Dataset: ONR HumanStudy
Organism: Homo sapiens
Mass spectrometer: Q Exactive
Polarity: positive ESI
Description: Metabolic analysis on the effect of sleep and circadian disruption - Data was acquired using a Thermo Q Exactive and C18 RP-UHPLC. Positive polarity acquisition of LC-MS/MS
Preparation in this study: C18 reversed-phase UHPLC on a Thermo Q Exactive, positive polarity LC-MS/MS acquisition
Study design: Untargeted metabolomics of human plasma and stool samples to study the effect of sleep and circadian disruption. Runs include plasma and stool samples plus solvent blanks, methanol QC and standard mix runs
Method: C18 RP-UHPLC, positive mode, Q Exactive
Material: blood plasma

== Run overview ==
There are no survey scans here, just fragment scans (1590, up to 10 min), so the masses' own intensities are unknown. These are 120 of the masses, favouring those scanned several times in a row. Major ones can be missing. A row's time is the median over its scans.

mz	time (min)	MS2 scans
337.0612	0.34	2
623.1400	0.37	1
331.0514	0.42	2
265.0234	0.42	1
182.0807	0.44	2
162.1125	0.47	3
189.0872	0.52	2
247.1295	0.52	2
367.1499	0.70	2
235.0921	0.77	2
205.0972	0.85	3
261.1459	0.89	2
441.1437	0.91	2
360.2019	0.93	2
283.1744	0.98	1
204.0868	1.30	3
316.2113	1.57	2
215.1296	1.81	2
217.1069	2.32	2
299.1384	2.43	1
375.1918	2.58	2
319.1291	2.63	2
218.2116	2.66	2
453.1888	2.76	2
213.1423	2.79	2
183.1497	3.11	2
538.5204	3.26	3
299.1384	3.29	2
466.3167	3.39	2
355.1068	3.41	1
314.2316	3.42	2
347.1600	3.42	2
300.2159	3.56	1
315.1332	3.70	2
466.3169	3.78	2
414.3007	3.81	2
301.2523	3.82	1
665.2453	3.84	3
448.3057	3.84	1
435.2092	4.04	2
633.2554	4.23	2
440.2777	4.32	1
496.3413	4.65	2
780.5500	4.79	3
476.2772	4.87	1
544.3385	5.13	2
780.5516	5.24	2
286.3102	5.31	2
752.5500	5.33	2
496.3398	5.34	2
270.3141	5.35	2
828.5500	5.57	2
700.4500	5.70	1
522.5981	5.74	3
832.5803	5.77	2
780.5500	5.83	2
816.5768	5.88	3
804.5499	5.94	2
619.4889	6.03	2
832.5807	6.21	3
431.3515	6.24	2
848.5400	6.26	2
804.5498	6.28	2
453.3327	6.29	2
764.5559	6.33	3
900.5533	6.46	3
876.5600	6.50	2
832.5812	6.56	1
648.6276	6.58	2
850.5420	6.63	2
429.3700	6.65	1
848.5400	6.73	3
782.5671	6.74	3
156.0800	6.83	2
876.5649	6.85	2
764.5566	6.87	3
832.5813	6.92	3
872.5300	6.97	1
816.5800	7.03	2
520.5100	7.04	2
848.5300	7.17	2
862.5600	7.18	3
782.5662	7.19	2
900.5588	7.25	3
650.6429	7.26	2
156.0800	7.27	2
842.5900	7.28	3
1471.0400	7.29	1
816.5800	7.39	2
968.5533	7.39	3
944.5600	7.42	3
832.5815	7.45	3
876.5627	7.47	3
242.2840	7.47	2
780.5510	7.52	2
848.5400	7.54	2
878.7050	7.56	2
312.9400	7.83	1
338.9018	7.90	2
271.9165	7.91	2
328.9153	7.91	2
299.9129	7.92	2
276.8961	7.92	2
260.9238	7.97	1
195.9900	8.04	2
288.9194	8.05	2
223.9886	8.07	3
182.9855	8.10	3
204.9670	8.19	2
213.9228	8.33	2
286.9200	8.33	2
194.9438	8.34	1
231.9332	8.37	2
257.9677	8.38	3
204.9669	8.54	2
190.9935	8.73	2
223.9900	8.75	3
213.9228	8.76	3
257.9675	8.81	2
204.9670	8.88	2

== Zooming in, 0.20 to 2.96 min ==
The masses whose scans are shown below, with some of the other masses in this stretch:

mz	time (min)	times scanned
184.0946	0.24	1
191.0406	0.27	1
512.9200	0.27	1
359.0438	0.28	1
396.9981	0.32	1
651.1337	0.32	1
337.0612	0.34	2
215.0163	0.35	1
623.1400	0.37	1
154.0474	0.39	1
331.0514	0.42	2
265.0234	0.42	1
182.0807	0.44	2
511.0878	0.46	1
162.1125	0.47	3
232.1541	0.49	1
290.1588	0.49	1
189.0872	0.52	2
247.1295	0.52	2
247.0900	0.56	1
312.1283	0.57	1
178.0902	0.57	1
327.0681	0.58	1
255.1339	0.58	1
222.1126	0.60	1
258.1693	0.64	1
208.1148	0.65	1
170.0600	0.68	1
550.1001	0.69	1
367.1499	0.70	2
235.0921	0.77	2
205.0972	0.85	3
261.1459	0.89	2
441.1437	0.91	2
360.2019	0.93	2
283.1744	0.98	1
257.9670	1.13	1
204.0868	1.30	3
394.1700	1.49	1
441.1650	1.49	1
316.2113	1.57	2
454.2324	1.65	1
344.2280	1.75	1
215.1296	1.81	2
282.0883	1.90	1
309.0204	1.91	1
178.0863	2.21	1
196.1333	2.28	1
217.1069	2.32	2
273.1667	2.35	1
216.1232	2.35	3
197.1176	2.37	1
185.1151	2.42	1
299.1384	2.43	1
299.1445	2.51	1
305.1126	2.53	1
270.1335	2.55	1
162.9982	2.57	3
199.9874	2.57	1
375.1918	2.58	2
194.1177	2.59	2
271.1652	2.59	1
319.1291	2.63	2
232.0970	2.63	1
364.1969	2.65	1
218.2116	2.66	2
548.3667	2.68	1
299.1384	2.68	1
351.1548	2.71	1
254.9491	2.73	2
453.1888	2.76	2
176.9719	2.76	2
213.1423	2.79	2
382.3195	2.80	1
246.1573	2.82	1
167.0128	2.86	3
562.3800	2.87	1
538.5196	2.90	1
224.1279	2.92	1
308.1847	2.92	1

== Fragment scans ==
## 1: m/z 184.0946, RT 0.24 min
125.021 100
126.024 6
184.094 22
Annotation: Precursor loses C3H9N to 125.021. Best ion formula, uncertain: C7H15NNaO3+. Estimated probability 0.68.

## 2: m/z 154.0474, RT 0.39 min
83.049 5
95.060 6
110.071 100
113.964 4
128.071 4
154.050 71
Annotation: Unknown.

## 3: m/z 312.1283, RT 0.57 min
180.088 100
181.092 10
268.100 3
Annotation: Tentatively N2,N2-Dimethylguanosine, CN(C)c1nc2c(ncn2C2OC(CO)C(O)C2O)c(=O)[nH]1 or a related isomer (C12H17N5O5, [M+H]+). Estimated probability 0.52.
Possible structures for C12H17N5O5 [M+H]+ (probability):
N2,N2-Dimethylguanosine, CN(C)c1nc2c(ncn2C2OC(CO)C(O)C2O)c(=O)[nH]1: 0.28
CCNc1nc2c(=O)[nH]cnc2n1C1OC(CO)C(O)C1O: 0.04
other: 0.68

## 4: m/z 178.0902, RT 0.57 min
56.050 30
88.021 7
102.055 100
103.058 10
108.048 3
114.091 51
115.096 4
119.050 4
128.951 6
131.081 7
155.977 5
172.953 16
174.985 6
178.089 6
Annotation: Assigned product ions: 114.091 C6H12NO+, 102.055 C4H8NO2+, 56.050 C3H6N+. Best ion formula, uncertain: C7H16NO2S+. Estimated probability 0.69.
Possible structures (probability):
Methionine ethyl ester, CCOC(=O)C(N)CCSC as [M+H]+: 0.15
[(3S)-3-amino-3-carboxypropyl]-ethyl-methylsulfanium, CC[S+](C)CCC(N)C(=O)O as [M+H]+: 0.06
other: 0.79

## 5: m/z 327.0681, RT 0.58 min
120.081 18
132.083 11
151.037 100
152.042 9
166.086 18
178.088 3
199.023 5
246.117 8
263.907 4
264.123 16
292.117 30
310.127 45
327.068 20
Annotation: Precursor loses C6H8O6 to 151.037. Fragments with one fitting formula: 120.081 C8H10N+. Often a marker: 120.081 (phenylalanine immonium); isomers are possible.

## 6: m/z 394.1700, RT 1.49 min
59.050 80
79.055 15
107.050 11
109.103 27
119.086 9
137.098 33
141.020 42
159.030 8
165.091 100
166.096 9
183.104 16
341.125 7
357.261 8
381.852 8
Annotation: Fragments with one fitting formula: 107.050 C7H7O+, 79.055 C6H7+, 59.050 C3H7O+.

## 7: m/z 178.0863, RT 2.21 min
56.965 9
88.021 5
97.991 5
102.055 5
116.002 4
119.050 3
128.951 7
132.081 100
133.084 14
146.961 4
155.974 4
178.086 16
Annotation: Likely formula C10H11NO2 ([M+H]+, ion C10H12NO2+). Estimated probability 0.96.

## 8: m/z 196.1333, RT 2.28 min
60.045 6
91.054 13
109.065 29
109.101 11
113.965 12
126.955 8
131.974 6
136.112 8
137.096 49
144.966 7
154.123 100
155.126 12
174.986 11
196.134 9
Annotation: Assigned ions: 154.123 C9H16NO+, 137.096 C9H13O+, 109.065 C7H9O+. Composition C11H18NO2+; not identified further. Estimated probability 1.00.

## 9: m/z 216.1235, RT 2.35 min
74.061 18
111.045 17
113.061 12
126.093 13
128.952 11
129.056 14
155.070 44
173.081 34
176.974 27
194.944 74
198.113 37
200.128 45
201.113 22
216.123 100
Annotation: Precursor loses H2O to 198.113. Composition C10H18NO4+; not identified further. A better scan would help confirm this.

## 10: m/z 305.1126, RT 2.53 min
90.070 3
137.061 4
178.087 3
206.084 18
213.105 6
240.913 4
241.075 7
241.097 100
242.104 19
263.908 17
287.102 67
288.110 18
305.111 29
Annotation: Likely formula C15H16N2O5 ([M+H]+, ion C15H17N2O5+). Estimated probability 0.82.

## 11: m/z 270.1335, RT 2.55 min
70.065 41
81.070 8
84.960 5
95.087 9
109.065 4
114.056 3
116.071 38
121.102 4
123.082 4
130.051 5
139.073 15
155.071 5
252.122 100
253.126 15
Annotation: Likely formula C13H19NO5 ([M+H]+, ion C13H20NO5+). Estimated probability 0.97.
Possible structures for C13H19NO5 [M+H]+ (probability):
O=C(O)C1CCCCC1C(=O)N1CCCC1C(=O)O (in silico): 0.18
other: 0.82

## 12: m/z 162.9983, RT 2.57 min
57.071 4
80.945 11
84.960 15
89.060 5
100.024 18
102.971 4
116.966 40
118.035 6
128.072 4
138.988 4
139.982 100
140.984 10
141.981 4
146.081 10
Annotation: Likely inorganic or metal-containing ion. A better scan would help confirm this. Estimated probability 0.78.

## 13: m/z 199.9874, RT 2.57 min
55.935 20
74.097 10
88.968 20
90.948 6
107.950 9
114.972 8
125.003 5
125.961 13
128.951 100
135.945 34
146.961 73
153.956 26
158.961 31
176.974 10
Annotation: Likely inorganic or metal-containing ion. Estimated probability 0.80.

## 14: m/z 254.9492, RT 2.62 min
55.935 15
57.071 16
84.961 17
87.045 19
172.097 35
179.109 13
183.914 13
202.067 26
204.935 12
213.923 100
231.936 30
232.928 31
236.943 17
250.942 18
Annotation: Likely inorganic or metal-containing ion. Estimated probability 0.80.

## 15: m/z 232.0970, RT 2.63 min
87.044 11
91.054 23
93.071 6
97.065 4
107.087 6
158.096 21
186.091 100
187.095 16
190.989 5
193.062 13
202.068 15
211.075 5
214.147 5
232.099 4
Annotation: Precursor loses CH2O2 to 186.091, C2H2O3 to 158.096. Best ion formula, uncertain: C13H14NO3+. The call may need more than this one scan. Estimated probability 0.83.

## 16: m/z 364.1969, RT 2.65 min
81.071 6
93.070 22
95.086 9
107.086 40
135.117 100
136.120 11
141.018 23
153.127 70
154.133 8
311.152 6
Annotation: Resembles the [M+NH4]+ spectrum of 2-(hydroxymethyl)-6-(6-hydroxy-6-methyl-3-propan-2-ylcyclohex-3-en-1-yl)oxyoxane-3,4,5-triol (CC(C)C1=CCC(C)(O)C(OC2OC(CO)C(O)C(O)C2O)C1, m/z 350.2173); the precursor differs by +O -H2. Ion C16H30NO8+, neutral C16H26O8. The formula is firmer than the structure.

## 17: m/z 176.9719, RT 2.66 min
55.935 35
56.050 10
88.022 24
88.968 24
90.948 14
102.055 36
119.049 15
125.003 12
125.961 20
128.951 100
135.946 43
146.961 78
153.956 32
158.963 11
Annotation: Likely inorganic or metal-containing ion. Estimated probability 0.80.

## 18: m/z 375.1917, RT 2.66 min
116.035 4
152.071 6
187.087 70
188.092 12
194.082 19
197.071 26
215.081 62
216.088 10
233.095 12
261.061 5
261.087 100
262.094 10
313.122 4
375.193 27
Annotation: Best ion formula, uncertain: C20H27N2O5+. A better scan would help confirm this. Estimated probability 0.83.
Possible structures for C20H26N2O5 [M+H]+ (probability):
CC(C)CC1(C(=O)O)NC(c2ccccc2O)C2C(=O)N(C(C)C)C(=O)C21: 0.12
other: 0.88

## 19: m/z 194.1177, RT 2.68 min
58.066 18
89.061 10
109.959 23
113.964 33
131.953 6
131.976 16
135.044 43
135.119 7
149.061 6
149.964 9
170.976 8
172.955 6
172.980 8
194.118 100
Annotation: Precursor loses C2H7N to 149.061, C3H9N to 135.044. Peaks explained: 135.044 C8H7O2+, 58.066 C3H8N+. Composition C11H16NO2+; not identified further.

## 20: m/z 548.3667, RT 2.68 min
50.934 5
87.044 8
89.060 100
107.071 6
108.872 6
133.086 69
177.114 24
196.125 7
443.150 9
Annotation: Composition C24H54NO12+; not identified further. Estimated probability 0.97.

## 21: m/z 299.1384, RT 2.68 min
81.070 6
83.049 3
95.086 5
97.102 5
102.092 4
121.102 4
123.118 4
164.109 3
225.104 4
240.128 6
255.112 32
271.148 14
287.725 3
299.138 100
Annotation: Best ion formula, uncertain: C17H19N2O3+. A better scan would help confirm this. Estimated probability 0.88.

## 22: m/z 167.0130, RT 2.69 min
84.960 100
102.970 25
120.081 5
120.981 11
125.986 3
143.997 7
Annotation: Likely inorganic or metal-containing ion. Estimated probability 0.80.

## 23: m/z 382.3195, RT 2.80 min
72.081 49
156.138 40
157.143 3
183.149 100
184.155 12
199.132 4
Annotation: Best ion formula, uncertain: C20H40N5O2+. Another ion of the same compound would help confirm this. Estimated probability 0.78.

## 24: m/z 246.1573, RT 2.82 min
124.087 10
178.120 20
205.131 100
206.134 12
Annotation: Composition C12H21N3NaO+; not identified further. Another ion of the same compound would help confirm this. Estimated probability 0.91.

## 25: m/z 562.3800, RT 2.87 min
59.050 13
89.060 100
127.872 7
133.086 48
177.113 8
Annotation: Likely formula C25H52O12 ([M+NH4]+, ion C25H56NO12+). Estimated probability 0.97.
Possible structures for C25H52O12 [M+NH4]+ (probability):
CC(C)OCCOCCOCCOCCOCCOCCOCCOCCOCCOCCOCCO: 0.06
CCOCCOCCOCCOCCOCCOCCOCCOCCOCCOCCOCCOC: 0.05
CC(COCCOCCOCCOCCOCCO)OCC(C)OCC(C)OCCOCCOCCO (in silico): 0.04
other: 0.85

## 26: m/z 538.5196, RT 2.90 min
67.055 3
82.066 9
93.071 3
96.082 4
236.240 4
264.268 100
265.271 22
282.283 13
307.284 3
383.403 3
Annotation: Fragments with one fitting formula: 82.066 C5H8N+. Candidate ion formulas, none certain: C34H68NO3+, score 0.47. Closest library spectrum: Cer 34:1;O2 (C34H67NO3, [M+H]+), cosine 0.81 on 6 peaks; too weak to name it.

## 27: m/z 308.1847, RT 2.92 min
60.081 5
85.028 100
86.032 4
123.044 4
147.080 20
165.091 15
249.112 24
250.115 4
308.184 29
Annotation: Fragment formulas: 249.112 C14H17O4+, 85.028 C4H5O2+. Composition C17H26NO4+; not identified further. Estimated probability 1.00.

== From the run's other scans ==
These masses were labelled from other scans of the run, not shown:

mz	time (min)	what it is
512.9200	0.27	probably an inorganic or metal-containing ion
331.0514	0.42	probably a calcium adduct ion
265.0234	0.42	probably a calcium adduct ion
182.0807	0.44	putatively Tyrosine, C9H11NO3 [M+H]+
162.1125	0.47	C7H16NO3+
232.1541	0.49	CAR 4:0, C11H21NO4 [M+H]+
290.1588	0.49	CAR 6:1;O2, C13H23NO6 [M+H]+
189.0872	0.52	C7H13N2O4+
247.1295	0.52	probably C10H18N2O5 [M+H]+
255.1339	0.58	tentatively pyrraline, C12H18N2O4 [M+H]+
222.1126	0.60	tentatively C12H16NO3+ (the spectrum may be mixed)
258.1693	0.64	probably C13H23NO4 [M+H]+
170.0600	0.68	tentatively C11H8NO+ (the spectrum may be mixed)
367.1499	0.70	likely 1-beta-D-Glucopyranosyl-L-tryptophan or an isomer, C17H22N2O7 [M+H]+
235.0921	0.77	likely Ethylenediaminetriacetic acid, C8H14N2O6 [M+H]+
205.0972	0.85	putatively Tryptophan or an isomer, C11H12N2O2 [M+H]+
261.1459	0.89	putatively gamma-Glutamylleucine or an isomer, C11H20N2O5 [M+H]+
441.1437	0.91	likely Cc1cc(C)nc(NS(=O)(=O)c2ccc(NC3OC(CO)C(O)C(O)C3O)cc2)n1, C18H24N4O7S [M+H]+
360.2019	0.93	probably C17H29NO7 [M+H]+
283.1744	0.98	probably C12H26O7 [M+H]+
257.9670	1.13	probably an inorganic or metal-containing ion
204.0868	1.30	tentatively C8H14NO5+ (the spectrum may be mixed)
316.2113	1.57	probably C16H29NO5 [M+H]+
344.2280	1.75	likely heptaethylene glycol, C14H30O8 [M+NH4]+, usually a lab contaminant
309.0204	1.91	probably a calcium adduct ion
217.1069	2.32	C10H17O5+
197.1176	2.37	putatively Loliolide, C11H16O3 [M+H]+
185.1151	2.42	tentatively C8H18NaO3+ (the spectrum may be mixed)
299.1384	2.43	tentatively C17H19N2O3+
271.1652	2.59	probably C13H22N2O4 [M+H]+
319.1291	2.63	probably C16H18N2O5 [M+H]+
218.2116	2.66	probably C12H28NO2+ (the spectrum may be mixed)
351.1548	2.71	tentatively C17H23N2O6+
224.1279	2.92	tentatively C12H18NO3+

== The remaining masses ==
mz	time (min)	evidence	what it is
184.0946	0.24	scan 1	tentatively C7H15NNaO3+
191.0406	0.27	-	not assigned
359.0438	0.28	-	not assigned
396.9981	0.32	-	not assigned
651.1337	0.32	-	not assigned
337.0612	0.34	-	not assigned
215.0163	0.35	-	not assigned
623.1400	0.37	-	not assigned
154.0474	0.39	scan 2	not assigned
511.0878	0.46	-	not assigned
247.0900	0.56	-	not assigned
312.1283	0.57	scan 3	tentatively N2,N2-Dimethylguanosine or an isomer, C12H17N5O5 [M+H]+
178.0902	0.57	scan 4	tentatively C7H16NO2S+
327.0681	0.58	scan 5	not assigned
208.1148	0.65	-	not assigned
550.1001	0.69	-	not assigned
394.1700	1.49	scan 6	not assigned
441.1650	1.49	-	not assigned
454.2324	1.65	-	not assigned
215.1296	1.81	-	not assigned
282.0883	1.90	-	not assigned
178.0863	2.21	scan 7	probably C10H11NO2 [M+H]+
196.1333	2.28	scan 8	C11H18NO2+
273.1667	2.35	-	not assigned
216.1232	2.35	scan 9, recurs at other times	probably C10H18NO4+ (perhaps background, or a peak's tail)
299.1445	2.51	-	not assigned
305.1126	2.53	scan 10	probably C15H16N2O5 [M+H]+
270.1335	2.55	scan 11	probably C13H19NO5 [M+H]+
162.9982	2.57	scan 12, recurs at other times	probably an inorganic or metal-containing ion (perhaps background, or a peak's tail)
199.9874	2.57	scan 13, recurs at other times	probably an inorganic or metal-containing ion (perhaps background, or a peak's tail)
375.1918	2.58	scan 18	tentatively C20H27N2O5+
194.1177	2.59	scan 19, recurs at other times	probably C11H16NO2+ (perhaps background, or a peak's tail)
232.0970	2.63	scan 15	tentatively C13H14NO3+
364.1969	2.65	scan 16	probably C16H26O8 [M+NH4]+
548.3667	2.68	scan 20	C24H54NO12+
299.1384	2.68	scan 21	tentatively C17H19N2O3+
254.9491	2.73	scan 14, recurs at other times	probably an inorganic or metal-containing ion (perhaps background, or a peak's tail)
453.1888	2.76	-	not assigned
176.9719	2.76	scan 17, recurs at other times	probably an inorganic or metal-containing ion (perhaps background, or a peak's tail)
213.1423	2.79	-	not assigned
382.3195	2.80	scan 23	tentatively C20H40N5O2+
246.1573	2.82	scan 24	probably C12H21N3NaO+
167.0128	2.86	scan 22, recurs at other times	probably an inorganic or metal-containing ion (perhaps background, or a peak's tail)
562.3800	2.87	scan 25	probably C25H52O12 [M+NH4]+
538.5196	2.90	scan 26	not assigned
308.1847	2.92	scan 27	C17H26NO4+